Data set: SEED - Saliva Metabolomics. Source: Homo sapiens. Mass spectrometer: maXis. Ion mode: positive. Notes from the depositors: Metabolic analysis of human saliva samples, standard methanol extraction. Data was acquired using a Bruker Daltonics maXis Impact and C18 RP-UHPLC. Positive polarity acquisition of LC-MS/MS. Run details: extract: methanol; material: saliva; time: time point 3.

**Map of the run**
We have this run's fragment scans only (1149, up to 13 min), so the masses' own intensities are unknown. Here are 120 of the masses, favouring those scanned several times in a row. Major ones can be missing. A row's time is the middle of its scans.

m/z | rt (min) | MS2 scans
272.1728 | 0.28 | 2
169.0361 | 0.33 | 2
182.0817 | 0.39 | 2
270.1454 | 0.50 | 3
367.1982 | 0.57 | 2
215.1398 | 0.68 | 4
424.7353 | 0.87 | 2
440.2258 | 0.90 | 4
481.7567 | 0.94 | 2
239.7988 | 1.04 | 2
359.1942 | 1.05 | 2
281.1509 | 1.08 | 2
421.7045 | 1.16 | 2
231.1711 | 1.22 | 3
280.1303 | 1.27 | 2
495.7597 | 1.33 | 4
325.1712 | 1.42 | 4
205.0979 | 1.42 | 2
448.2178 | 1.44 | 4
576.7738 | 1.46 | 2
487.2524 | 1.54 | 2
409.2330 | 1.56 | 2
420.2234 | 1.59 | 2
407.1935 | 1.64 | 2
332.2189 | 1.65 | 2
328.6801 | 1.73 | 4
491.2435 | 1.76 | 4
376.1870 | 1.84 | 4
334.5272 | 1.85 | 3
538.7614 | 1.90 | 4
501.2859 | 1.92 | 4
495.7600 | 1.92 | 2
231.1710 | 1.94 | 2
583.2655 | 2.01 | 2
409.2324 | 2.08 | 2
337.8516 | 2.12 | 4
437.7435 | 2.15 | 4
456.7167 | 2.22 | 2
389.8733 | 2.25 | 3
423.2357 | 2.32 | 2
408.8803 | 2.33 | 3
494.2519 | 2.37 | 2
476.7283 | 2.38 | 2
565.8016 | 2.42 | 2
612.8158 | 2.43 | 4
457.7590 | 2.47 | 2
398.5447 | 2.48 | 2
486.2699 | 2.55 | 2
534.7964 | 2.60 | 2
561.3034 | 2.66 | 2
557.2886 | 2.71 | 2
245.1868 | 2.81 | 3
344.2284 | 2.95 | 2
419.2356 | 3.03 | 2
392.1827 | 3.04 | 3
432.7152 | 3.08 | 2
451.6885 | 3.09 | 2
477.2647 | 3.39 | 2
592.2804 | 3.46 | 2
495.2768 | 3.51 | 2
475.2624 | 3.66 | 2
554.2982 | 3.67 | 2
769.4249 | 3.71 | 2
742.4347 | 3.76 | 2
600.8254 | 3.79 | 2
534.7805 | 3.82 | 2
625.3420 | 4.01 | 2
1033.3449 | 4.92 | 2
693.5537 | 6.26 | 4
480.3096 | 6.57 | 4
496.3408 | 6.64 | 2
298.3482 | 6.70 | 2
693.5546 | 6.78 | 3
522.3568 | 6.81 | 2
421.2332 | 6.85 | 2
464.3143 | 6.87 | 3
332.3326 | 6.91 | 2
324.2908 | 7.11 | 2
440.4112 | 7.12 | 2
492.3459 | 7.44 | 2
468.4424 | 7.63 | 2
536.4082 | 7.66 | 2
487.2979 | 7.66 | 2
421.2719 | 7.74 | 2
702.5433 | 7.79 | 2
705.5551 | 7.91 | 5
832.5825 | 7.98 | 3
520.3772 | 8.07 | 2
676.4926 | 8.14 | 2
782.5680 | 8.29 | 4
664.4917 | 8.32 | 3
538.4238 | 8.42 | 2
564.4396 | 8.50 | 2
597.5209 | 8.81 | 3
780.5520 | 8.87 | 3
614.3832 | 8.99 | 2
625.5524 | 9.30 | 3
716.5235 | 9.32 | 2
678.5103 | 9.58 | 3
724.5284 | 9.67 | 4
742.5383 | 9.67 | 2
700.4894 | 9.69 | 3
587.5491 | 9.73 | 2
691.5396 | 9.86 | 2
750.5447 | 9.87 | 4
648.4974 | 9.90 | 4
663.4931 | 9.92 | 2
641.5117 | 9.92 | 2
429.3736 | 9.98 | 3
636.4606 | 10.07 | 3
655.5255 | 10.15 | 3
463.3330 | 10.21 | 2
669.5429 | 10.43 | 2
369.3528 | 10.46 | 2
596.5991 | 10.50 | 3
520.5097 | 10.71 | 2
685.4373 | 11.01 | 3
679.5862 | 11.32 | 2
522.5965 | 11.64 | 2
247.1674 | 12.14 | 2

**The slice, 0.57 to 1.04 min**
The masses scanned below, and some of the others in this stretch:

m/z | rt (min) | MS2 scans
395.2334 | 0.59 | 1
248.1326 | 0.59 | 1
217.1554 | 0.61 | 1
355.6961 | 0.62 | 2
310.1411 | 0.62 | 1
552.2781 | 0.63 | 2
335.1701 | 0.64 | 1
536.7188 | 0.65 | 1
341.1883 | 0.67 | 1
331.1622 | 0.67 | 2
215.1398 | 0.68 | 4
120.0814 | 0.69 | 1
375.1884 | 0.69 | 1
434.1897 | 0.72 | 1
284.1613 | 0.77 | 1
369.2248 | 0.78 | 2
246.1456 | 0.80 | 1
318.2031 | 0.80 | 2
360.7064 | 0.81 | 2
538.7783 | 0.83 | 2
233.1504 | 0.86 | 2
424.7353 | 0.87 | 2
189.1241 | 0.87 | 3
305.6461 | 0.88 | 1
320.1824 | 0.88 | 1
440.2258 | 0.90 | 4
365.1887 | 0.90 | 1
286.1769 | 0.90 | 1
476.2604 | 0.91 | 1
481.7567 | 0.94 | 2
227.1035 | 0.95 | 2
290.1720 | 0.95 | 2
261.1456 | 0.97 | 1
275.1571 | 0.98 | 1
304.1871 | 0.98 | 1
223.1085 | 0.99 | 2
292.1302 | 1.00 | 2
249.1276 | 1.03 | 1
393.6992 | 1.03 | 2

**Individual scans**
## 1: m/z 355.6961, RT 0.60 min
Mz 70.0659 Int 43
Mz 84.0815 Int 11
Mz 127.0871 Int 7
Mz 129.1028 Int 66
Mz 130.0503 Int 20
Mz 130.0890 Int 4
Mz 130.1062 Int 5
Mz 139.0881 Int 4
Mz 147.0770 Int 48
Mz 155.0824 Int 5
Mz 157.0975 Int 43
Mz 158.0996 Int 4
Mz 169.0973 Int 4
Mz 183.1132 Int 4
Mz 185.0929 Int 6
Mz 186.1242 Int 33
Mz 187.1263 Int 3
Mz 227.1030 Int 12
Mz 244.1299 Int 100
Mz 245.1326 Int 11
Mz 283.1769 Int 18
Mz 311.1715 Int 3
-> Low-mass fragments fit 155.0824 C7H11N2O2+, 147.0770 C5H11N2O3+, 130.0503 C5H8NO3+, 129.1028 C6H13N2O+, 127.0871 C6H11N2O+, 84.0815 C5H10N+, 70.0659 C4H8N+. Commonly read as 70.0659 (proline immonium), though other structures fit. Formula: undetermined. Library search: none.

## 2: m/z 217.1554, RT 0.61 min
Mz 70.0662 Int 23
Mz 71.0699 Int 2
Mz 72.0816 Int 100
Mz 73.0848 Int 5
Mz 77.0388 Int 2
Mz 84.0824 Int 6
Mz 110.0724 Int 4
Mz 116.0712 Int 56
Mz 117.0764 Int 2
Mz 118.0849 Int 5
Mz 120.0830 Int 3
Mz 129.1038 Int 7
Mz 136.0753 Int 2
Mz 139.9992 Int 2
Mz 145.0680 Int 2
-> Likely formula C10H20N2O3 ([M+H]+, ion C10H21N2O3+). Likely class: Carboxylic acids and derivatives.
Peaks: 129.1038: C6H13N2O+ loss of C4H8O2 | 116.0712: C5H10NO2+ | 72.0816: C4H10N+ | 70.0662: C4H8N+
Ranked candidates for C10H20N2O3 [M+H]+: Valylvaline, CC(C)C(N)C(=O)NC(C(=O)O)C(C)C, p=0.16 | something else, p=0.84

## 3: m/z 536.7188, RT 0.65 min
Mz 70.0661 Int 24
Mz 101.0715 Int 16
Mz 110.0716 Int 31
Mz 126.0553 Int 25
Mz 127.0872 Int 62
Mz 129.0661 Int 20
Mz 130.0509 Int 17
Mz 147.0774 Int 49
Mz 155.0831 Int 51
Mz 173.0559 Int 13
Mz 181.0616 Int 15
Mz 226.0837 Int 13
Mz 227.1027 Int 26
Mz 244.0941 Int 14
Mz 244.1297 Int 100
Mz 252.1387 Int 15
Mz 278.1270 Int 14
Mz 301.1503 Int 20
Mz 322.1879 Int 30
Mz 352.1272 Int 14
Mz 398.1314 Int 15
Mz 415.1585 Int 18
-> Low-mass fragments fit 173.0559 C6H9N2O4+, 147.0774 C5H11N2O3+, 130.0509 C5H8NO3+, 129.0661 C5H9N2O2+, 127.0872 C6H11N2O+, 110.0716 C5H8N3+, 101.0715 C4H9N2O+, 70.0661 C4H8N+. Commonly read as 110.0716 (histidine immonium), 70.0661 (proline immonium), though other structures fit. Formula: undetermined. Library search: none.

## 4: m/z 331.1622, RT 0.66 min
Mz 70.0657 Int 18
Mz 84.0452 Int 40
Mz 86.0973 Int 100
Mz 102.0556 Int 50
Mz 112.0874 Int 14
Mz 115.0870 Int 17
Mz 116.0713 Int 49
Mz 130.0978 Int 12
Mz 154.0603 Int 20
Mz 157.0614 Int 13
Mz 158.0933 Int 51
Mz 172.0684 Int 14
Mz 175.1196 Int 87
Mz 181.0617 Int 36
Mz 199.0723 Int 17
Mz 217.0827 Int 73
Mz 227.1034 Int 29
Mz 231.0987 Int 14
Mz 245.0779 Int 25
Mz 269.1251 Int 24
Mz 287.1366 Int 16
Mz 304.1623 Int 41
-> Low-mass fragments fit 157.0614 C6H9N2O3+, 130.0978 C5H12N3O+, 116.0713 C5H10NO2+, 115.0870 C5H11N2O+, 112.0874 C5H10N3+, 102.0556 C4H8NO2+, 86.0973 C5H12N+, 84.0452 C4H6NO+, 70.0657 C4H8N+. Commonly read as 86.0973 (leucine or isoleucine immonium), 84.0452 (glutamate or glutamine fragment), 70.0657 (proline immonium), though other structures fit. Formula: undetermined. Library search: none.

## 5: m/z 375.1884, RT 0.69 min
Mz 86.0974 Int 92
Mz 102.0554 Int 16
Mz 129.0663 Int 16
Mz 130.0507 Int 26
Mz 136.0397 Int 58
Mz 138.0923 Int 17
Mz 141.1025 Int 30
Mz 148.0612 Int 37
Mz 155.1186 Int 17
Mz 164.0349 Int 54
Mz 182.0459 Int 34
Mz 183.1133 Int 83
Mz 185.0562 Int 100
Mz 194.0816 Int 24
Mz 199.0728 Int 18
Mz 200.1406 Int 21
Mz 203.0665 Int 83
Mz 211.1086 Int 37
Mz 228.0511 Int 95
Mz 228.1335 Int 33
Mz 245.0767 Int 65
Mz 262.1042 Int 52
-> Likely formula C15H26N4O7 ([M+H]+, ion C15H27N4O7+).
Peaks: 262.1042: C9H16N3O6+ | 228.0511: C9H10NO6+ | 211.1086: C10H15N2O3+ | 203.0665: C7H11N2O5+ | 200.1406: C9H18N3O2+ | 199.0728: C8H11N2O4+ | 194.0816: C10H12NO3+ | 185.0562: C7H9N2O4+ | 183.1133: C9H15N2O2+ | 182.0459: C8H8NO4+ | 164.0349: C8H6NO3+ | 155.1186: C8H15N2O+ | 148.0612: C5H10NO4+ | 141.1025: C7H13N2O+ | 138.0923: C8H12NO+ | 136.0397: C7H6NO2+ | 130.0507: C5H8NO3+ | 129.0663: C5H9N2O2+ | 102.0554: C4H8NO2+ | 86.0974: C5H12N+
Ranked candidates for C15H26N4O7 [M+H]+: Leu-Asn-Glu, CC(C)CC(N)C(=O)NC(CC(N)=O)C(=O)NC(CCC(=O)O)C(=O)O, p=0.07 | Ile-Asn-Glu, CCC(C)C(N)C(=O)NC(CC(N)=O)C(=O)NC(CCC(=O)O)C(=O)O, p=0.06 | something else, p=0.87

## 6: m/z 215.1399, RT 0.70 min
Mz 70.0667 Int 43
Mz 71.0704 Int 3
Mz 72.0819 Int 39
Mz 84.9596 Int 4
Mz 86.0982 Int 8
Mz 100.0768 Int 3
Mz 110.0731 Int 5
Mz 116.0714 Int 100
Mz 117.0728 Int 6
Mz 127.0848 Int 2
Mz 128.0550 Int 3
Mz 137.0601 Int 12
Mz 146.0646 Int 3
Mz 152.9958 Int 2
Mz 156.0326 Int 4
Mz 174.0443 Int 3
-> Likely formula C10H18N2O3 ([M+H]+, ion C10H19N2O3+). Likely class: Carboxylic acids and derivatives. A better scan would help confirm this.
Peaks: 137.0601: C8H9O2+ | 116.0714: C5H10NO2+ loss of C5H9NO | 72.0819: C4H10N+

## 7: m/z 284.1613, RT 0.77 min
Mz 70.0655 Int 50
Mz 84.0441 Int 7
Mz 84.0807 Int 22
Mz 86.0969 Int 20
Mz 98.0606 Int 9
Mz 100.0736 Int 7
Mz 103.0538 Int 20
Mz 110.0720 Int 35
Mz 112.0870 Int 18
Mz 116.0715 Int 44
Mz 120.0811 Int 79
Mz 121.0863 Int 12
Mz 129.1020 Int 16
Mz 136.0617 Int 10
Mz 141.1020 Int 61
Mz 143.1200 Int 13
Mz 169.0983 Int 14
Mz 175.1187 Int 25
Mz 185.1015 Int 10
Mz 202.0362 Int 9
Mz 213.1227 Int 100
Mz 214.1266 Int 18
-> Ion formula C13H22N3O4+; adduct and structure open. Likely class: Carboxylic acids and derivatives.
Peaks: 169.0983: C8H13N2O2+ | 141.1020: C7H13N2O+ | 136.0617: C4H10NO4+ | 129.1020: C6H13N2O+ | 120.0811: C8H10N+ | 116.0715: C5H10NO2+ | 112.0870: C5H10N3+ | 110.0720: C5H8N3+ | 103.0538: C8H7+ | 98.0606: C5H8NO+ | 86.0969: C5H12N+ | 84.0807: C5H10N+ | 84.0441: C4H6NO+ | 70.0655: C4H8N+

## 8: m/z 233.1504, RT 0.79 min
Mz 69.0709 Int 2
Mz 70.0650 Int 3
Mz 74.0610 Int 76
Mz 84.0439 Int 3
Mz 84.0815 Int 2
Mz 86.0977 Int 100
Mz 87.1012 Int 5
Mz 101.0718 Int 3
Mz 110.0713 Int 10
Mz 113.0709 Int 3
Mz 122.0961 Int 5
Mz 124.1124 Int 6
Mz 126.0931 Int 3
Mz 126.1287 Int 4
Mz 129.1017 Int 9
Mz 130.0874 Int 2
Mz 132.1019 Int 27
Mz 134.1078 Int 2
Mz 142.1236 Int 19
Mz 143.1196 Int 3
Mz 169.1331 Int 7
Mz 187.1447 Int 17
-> Tentatively Threonylleucine, CC(C)CC(NC(=O)C(N)C(C)O)C(=O)O or a related isomer (C10H20N2O4, [M+H]+). Likely class: Carboxylic acids and derivatives.
Peaks: 187.1447: C9H19N2O2+ loss of CH2O2 | 142.1236: C8H16NO+ loss of C2H5NO3 | 132.1019: C6H14NO2+ | 124.1124: C8H14N+ | 122.0961: C8H12N+ | 86.0977: C5H12N+ | 74.0610: C3H8NO+
Ranked candidates for C10H20N2O4 [M+H]+: Threonylleucine, CC(C)CC(NC(=O)C(N)C(C)O)C(=O)O, p=0.49 | Thr-Ile, CCC(C)C(NC(=O)C(N)C(C)O)C(=O)O, p=0.07 | something else, p=0.44

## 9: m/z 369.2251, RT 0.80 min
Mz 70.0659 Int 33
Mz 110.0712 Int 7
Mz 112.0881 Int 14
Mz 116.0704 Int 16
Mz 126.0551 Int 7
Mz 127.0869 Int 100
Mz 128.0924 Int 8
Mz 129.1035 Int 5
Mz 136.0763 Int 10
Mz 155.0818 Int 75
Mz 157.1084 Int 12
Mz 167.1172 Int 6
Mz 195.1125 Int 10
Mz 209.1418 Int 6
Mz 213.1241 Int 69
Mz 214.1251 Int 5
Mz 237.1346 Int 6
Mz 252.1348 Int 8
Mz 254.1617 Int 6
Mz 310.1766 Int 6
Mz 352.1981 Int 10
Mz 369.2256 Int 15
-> [M+H]+ of C16H28N6O4; probably H-arg-pro-pro-oh sulfate salt, NC(N)=NCCCC(N)C(=O)N1CCCC1C(=O)N1CCCC1C(=O)O or a near isomer. Likely class: Polypeptides.
Peaks: 369.2256: C16H29N6O4+ precursor | 352.1981: C16H26N5O4+ loss of NH3 | 310.1766: C15H24N3O4+ loss of CH5N3 | 254.1617: C11H20N5O2+ | 252.1348: C12H18N3O3+ | 237.1346: C11H17N4O2+ | 213.1241: C10H17N2O3+ | 157.1084: C6H13N4O+ | 155.0818: C7H11N2O2+ | 136.0763: C8H10NO+ | 129.1035: C6H13N2O+ | 127.0869: C6H11N2O+ | 126.0551: C6H8NO2+ | 116.0704: C5H10NO2+ | 112.0881: C5H10N3+ | 110.0712: C5H8N3+ | 70.0659: C4H8N+

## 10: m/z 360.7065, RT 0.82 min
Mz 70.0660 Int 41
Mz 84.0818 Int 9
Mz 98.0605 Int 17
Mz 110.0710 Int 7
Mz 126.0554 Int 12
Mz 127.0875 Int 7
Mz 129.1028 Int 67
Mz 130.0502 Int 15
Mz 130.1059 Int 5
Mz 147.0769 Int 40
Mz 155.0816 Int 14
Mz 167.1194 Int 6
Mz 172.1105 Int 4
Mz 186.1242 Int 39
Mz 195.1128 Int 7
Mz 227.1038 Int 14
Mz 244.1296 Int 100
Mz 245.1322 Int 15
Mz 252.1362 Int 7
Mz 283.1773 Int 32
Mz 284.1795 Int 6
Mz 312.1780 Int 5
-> Low-mass fragments fit 147.0769 C5H11N2O3+, 130.0502 C5H8NO3+, 129.1028 C6H13N2O+, 127.0875 C6H11N2O+, 110.0710 C5H8N3+, 98.0605 C5H8NO+, 84.0818 C5H10N+, 70.0660 C4H8N+. Commonly read as 70.0660 (proline immonium), though other structures fit. Formula: undetermined. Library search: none.

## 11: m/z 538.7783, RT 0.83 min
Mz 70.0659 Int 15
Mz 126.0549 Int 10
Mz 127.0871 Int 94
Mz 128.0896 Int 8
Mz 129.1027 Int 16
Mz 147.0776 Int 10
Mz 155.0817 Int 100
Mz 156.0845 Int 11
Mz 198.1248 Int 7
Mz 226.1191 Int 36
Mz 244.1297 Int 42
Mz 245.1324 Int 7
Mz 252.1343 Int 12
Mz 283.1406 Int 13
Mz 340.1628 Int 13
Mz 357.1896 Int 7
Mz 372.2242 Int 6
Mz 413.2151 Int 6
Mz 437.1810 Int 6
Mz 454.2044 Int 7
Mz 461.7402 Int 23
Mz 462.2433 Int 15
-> Low-mass fragments fit 129.1027 C6H13N2O+, 127.0871 C6H11N2O+, 70.0659 C4H8N+. Commonly read as 70.0659 (proline immonium), though other structures fit. Formula: undetermined. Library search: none.

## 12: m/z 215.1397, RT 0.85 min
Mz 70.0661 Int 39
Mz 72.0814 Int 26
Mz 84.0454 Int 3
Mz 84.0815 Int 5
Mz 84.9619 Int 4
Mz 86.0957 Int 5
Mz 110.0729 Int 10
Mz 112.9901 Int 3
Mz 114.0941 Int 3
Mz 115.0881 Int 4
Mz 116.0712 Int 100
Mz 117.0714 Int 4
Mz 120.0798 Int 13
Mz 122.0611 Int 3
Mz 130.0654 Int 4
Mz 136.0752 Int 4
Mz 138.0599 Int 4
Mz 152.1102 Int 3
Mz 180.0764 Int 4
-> Formula C10H18N2O3, ion [M+H]+. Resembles Valylproline (CC(C)C(N)C(=O)N1CCCC1C(=O)O) but not peak for peak; possibly an isomer. Belongs to Organic acids and derivatives / Carboxylic acids and derivatives.
Peaks: 117.0714: C9H9+ | 116.0712: C5H10NO2+ loss of C5H9NO | 84.0815: C5H10N+ | 84.0454: C4H6NO+ | 72.0814: C4H10N+ | 70.0661: C4H8N+

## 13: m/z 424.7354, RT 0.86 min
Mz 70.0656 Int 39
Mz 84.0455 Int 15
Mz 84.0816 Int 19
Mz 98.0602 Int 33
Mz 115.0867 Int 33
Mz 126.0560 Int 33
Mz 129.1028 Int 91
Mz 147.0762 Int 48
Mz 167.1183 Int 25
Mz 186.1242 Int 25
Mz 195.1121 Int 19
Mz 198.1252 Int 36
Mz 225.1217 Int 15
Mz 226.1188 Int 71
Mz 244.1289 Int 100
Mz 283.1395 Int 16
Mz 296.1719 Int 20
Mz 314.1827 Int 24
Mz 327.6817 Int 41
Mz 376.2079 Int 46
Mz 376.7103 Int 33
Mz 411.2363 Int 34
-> Low-mass fragments fit 129.1028 C6H13N2O+, 126.0560 C6H8NO2+, 115.0867 C5H11N2O+, 84.0816 C5H10N+, 84.0455 C4H6NO+, 70.0656 C4H8N+. Commonly read as 84.0816 (lysine or pipecolate immonium), 70.0656 (proline immonium), though other structures fit. Formula: undetermined. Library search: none.

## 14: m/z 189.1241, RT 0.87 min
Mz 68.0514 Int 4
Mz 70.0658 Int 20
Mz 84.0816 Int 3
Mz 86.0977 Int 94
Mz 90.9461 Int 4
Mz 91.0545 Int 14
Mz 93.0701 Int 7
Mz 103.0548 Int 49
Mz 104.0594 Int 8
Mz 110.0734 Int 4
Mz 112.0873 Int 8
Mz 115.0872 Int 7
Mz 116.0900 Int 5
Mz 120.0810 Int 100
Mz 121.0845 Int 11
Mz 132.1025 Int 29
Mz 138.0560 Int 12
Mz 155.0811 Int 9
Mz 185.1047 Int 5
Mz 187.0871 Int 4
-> Likely formula C8H16N2O3 ([M+H]+, ion C8H17N2O3+).

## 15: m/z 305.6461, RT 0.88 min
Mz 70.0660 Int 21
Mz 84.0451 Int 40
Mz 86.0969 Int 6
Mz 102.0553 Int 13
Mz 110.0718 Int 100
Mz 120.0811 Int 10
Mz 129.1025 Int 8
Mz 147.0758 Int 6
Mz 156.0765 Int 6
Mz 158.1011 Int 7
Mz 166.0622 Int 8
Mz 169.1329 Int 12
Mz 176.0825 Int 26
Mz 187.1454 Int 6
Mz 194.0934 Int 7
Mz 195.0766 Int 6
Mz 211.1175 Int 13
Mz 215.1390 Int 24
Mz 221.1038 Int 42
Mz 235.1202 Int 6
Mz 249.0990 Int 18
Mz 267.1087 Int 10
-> Low-mass fragments fit 102.0553 C4H8NO2+, 86.0969 C5H12N+, 84.0451 C4H6NO+, 70.0660 C4H8N+. Commonly read as 84.0451 (glutamate or glutamine fragment), 70.0660 (proline immonium), though other structures fit. Formula: undetermined. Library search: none.

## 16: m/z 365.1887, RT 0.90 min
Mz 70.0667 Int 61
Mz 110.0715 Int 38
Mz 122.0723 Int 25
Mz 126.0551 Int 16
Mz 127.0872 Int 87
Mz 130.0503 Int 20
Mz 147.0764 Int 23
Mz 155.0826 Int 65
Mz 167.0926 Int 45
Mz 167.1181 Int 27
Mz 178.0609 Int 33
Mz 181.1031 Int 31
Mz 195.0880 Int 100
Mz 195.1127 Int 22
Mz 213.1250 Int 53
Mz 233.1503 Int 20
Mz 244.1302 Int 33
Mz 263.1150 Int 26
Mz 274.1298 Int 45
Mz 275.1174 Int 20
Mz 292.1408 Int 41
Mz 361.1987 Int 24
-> Low-mass fragments fit 155.0826 C7H11N2O2+, 147.0764 C5H11N2O3+, 130.0503 C5H8NO3+, 127.0872 C6H11N2O+, 110.0715 C5H8N3+. Commonly read as 110.0715 (histidine immonium), though other structures fit. Formula: undetermined. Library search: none.

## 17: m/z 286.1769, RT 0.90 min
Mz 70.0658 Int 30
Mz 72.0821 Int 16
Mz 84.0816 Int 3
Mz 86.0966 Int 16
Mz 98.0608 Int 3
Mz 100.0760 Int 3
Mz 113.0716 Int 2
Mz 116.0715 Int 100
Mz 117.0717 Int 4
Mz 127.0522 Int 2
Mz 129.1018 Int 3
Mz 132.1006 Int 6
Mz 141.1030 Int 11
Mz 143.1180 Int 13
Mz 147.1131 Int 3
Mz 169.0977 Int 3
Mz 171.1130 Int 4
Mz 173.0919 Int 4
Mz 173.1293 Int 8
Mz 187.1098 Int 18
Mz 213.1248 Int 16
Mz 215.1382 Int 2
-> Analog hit: Leucylproline | CC(C)CC(N)C(=O)N1CCCC1C(=O)O | [M+H]+ | delta +57.0215 | +C2H3NO. (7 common, 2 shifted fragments) Likely C13H23N3O4, observed as [M+H]+. Treat the relationship as a lead only.
Peaks: 173.1293: C8H17N2O2+ | 173.0919: C7H13N2O3+ | 147.1131: C6H15N2O2+ | 143.1180: C7H15N2O+ | 141.1030: C7H13N2O+ | 116.0715: C5H10NO2+ | 86.0966: C5H12N+ | 84.0816: C5H10N+ | 72.0821: C4H10N+ | 70.0658: C4H8N+

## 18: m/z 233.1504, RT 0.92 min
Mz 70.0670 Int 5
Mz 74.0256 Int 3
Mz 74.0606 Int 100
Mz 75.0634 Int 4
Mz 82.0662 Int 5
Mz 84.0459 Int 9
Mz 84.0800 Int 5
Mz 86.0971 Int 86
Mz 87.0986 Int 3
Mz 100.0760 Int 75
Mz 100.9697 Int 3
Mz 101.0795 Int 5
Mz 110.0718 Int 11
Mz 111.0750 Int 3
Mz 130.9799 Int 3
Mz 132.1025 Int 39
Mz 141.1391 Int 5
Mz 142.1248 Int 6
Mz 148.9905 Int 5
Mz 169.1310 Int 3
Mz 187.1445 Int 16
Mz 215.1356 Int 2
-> Ion formula C10H21N2O4+; adduct and structure open. Likely class: Carboxylic acids and derivatives.
Peaks: 187.1445: C9H19N2O2+ loss of CH2O2 | 141.1391: C8H17N2+ loss of C2H4O4 | 132.1025: C6H14NO2+ | 100.0760: C5H10NO+ | 86.0971: C5H12N+ | 82.0662: C5H8N+ | 74.0606: C3H8NO+

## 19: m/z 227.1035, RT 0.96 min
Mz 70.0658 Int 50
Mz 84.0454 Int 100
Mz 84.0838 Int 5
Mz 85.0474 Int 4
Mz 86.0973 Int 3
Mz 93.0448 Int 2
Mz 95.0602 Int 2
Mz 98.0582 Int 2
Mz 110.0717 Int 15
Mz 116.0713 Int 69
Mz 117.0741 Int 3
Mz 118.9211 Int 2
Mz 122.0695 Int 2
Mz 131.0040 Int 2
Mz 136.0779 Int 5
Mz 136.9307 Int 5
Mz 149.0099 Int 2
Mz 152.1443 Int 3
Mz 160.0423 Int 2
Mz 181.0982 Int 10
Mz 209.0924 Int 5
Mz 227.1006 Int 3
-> Putatively PyroGlu-Pro (C10H14N2O4, [M+H]+): O=C1CCC(C(=O)N2CCCC2C(=O)O)N1. Compound class: Organic acids and derivatives / Carboxylic acids and derivatives.
Peaks: 209.0924: C10H13N2O3+ loss of H2O | 181.0982: C9H13N2O2+ loss of CH2O2 | 116.0713: C5H10NO2+ | 84.0454: C4H6NO+ (piece *C1CCC(=O)N1) | 70.0658: C4H8N+ pyrrolinium (proline/pyrrolidine immonium)

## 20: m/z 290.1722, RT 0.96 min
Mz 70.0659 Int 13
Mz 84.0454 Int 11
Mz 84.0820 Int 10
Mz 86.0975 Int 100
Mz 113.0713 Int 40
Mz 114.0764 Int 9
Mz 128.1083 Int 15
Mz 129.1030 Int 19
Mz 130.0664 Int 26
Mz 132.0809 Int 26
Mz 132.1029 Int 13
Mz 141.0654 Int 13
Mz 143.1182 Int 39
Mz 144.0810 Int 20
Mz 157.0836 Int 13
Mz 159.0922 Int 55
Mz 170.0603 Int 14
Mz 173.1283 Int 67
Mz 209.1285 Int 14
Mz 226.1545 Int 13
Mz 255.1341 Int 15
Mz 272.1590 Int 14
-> Ion formula probably C12H24N3O5+.
Peaks: 255.1341: C12H19N2O4+ loss of H2O + NH3 | 209.1285: C11H17N2O2+ | 173.1283: C8H17N2O2+ | 159.0922: C10H11N2+ | 144.0810: C10H10N+ | 143.1182: C7H15N2O+ | 132.1029: C6H14NO2+ | 132.0809: C9H10N+ | 130.0664: C9H8N+ | 129.1030: C6H13N2O+ | 128.1083: C7H14NO+ | 113.0713: C5H9N2O+ | 86.0975: C5H12N+ | 84.0820: C5H10N+ | 84.0454: C4H6NO+ | 70.0659: C4H8N+

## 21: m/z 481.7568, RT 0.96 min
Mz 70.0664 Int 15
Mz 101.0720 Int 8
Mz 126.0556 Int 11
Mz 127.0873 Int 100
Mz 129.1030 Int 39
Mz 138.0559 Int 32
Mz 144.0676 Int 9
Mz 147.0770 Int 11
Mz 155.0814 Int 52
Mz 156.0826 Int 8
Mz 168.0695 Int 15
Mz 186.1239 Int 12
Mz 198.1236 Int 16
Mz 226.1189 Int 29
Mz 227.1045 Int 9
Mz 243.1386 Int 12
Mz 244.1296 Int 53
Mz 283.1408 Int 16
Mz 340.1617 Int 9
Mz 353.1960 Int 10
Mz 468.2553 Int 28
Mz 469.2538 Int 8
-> Low-mass fragments fit 147.0770 C5H11N2O3+, 138.0559 C7H8NO2+, 129.1030 C6H13N2O+, 127.0873 C6H11N2O+, 126.0556 C6H8NO2+, 101.0720 C4H9N2O+. Formula: undetermined. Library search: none.

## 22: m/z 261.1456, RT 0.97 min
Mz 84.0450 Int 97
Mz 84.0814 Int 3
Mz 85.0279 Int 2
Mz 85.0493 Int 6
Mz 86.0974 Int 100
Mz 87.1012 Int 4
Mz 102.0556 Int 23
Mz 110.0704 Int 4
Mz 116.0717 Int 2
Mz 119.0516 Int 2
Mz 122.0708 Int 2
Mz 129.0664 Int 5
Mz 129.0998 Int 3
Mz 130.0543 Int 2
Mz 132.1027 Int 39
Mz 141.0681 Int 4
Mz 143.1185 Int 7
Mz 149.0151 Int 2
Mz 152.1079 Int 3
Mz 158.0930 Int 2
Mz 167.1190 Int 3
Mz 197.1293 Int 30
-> Likely formula C11H20N2O5 ([M+H]+, ion C11H21N2O5+). Likely class: Carboxylic acids and derivatives.
Peaks: 197.1293: C10H17N2O2+ loss of CH2O2 + H2O | 143.1185: C7H15N2O+ | 132.1027: C6H14NO2+ | 129.0664: C5H9N2O2+ | 102.0556: C4H8NO2+ | 86.0974: C5H12N+ | 84.0450: C4H6NO+
Ranked candidates for C11H20N2O5 [M+H]+: Glu-Leu, CC(C)CC(NC(=O)C(N)CCC(=O)O)C(=O)O, p=0.50 | glutamylisoleucine, CCC(C)C(NC(=O)C(N)CCC(=O)O)C(=O)O, p=0.04 | something else, p=0.46

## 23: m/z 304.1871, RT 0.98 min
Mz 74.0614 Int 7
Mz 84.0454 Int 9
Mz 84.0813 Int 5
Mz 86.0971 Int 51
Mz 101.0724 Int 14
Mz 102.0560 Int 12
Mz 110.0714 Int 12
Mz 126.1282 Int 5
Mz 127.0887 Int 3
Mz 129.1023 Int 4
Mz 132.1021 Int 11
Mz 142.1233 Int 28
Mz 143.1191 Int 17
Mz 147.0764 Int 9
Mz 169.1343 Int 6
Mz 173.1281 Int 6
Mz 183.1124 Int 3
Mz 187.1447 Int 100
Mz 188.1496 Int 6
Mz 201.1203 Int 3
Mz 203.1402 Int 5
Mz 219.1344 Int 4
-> Tentatively Thr-Ala-Ile, CCC(C)C(NC(=O)C(C)NC(=O)C(N)C(C)O)C(=O)O or a related isomer (C13H25N3O5, [M+H]+).
Peaks: 203.1402: C9H19N2O3+ | 187.1447: C9H19N2O2+ | 169.1343: C9H17N2O+ | 147.0764: C5H11N2O3+ | 143.1191: C7H15N2O+ | 142.1233: C8H16NO+ | 132.1021: C6H14NO2+ | 126.1282: C8H16N+ | 110.0714: C5H8N3+ | 102.0560: C4H8NO2+ | 101.0724: C4H9N2O+ | 86.0971: C5H12N+ | 84.0813: C5H10N+ | 84.0454: C4H6NO+ | 74.0614: C3H8NO+

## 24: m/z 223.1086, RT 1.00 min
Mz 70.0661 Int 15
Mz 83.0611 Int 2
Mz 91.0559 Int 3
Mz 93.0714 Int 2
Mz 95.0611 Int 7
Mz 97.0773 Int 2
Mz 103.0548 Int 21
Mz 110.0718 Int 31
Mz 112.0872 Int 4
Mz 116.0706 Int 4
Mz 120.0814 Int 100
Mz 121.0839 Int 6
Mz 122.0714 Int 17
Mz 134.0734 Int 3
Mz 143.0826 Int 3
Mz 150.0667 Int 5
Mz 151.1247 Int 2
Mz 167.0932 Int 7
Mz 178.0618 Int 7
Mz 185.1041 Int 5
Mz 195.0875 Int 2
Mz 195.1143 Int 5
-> Likely formula C11H14N2O3 ([M+H]+, ion C11H15N2O3+). Likely class: Carboxylic acids and derivatives.
Peaks: 195.1143: C10H15N2O2+ loss of CO | 120.0814: C8H10N+ | 103.0548: C8H7+ | 95.0611: C5H7N2+ | 70.0661: C4H8N+
Ranked candidates for C11H14N2O3 [M+H]+: Glycyl-phenylalanine, NCC(=O)NC(Cc1ccccc1)C(=O)O, p=0.06 | 2-acetamido-N-hydroxy-3-phenylpropanamide, CC(=O)NC(Cc1ccccc1)C(=O)NO, p=0.06 | 2-(methylcarbamoylamino)-3-phenylpropanoic acid, CNC(=O)NC(Cc1ccccc1)C(=O)O, p=0.04 | something else, p=0.84

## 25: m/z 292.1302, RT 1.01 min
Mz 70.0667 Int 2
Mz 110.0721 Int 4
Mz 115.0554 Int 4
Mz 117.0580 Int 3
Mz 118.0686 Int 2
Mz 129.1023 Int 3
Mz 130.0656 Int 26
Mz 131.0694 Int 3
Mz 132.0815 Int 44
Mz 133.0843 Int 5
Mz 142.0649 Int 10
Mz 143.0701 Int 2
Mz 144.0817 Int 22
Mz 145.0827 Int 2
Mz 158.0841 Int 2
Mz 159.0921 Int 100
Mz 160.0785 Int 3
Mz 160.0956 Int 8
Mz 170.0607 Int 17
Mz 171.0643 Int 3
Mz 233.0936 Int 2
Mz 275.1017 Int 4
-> [M+H]+ of C14H17N3O4; probably Trp-Ser, NC(Cc1c[nH]c2ccccc12)C(=O)NC(CO)C(=O)O or a near isomer. Likely class: Carboxylic acids and derivatives.
Peaks: 170.0607: C11H8NO+ | 159.0921: C10H11N2+ | 144.0817: C10H10N+ | 142.0649: C10H8N+ | 132.0815: C9H10N+ | 130.0656: C9H8N+ | 110.0721: C5H8N3+

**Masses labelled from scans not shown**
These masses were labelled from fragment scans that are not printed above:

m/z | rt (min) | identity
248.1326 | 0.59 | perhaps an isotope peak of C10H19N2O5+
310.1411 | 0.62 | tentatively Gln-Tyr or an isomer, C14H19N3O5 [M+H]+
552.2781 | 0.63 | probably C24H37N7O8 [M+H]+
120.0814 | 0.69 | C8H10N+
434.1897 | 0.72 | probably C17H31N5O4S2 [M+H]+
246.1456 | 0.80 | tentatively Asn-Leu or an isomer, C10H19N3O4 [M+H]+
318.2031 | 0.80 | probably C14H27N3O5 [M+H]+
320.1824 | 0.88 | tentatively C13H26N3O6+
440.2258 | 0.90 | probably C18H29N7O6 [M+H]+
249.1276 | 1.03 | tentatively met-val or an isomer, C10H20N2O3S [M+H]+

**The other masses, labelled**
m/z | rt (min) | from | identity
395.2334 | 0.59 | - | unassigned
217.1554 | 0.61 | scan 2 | probably C10H20N2O3 [M+H]+
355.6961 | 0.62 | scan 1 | unassigned
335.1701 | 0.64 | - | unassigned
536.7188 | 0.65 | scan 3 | unassigned
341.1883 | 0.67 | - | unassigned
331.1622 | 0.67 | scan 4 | unassigned
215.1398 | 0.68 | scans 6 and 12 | tentatively Valylproline or an isomer, C10H18N2O3 [M+H]+
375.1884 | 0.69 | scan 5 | probably C15H26N4O7 [M+H]+
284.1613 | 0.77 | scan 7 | C13H22N3O4+
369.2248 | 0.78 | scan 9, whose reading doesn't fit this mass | unassigned
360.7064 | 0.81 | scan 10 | unassigned
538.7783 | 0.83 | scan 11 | unassigned
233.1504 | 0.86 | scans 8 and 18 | tentatively Threonylleucine or an isomer, C10H20N2O4 [M+H]+
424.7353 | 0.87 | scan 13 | unassigned
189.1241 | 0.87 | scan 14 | probably C8H16N2O3 [M+H]+
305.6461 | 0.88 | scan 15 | unassigned
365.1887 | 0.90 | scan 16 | unassigned
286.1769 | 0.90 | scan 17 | probably C13H23N3O4 [M+H]+
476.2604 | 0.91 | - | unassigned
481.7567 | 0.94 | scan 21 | unassigned
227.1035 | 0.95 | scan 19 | putatively PyroGlu-Pro, C10H14N2O4 [M+H]+
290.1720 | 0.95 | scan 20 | tentatively C12H24N3O5+
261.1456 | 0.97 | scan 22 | probably C11H20N2O5 [M+H]+
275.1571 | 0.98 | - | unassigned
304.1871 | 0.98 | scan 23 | tentatively Thr-Ala-Ile or an isomer, C13H25N3O5 [M+H]+
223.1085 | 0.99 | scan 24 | probably C11H14N2O3 [M+H]+
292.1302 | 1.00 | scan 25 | likely Trp-Ser or an isomer, C14H17N3O4 [M+H]+
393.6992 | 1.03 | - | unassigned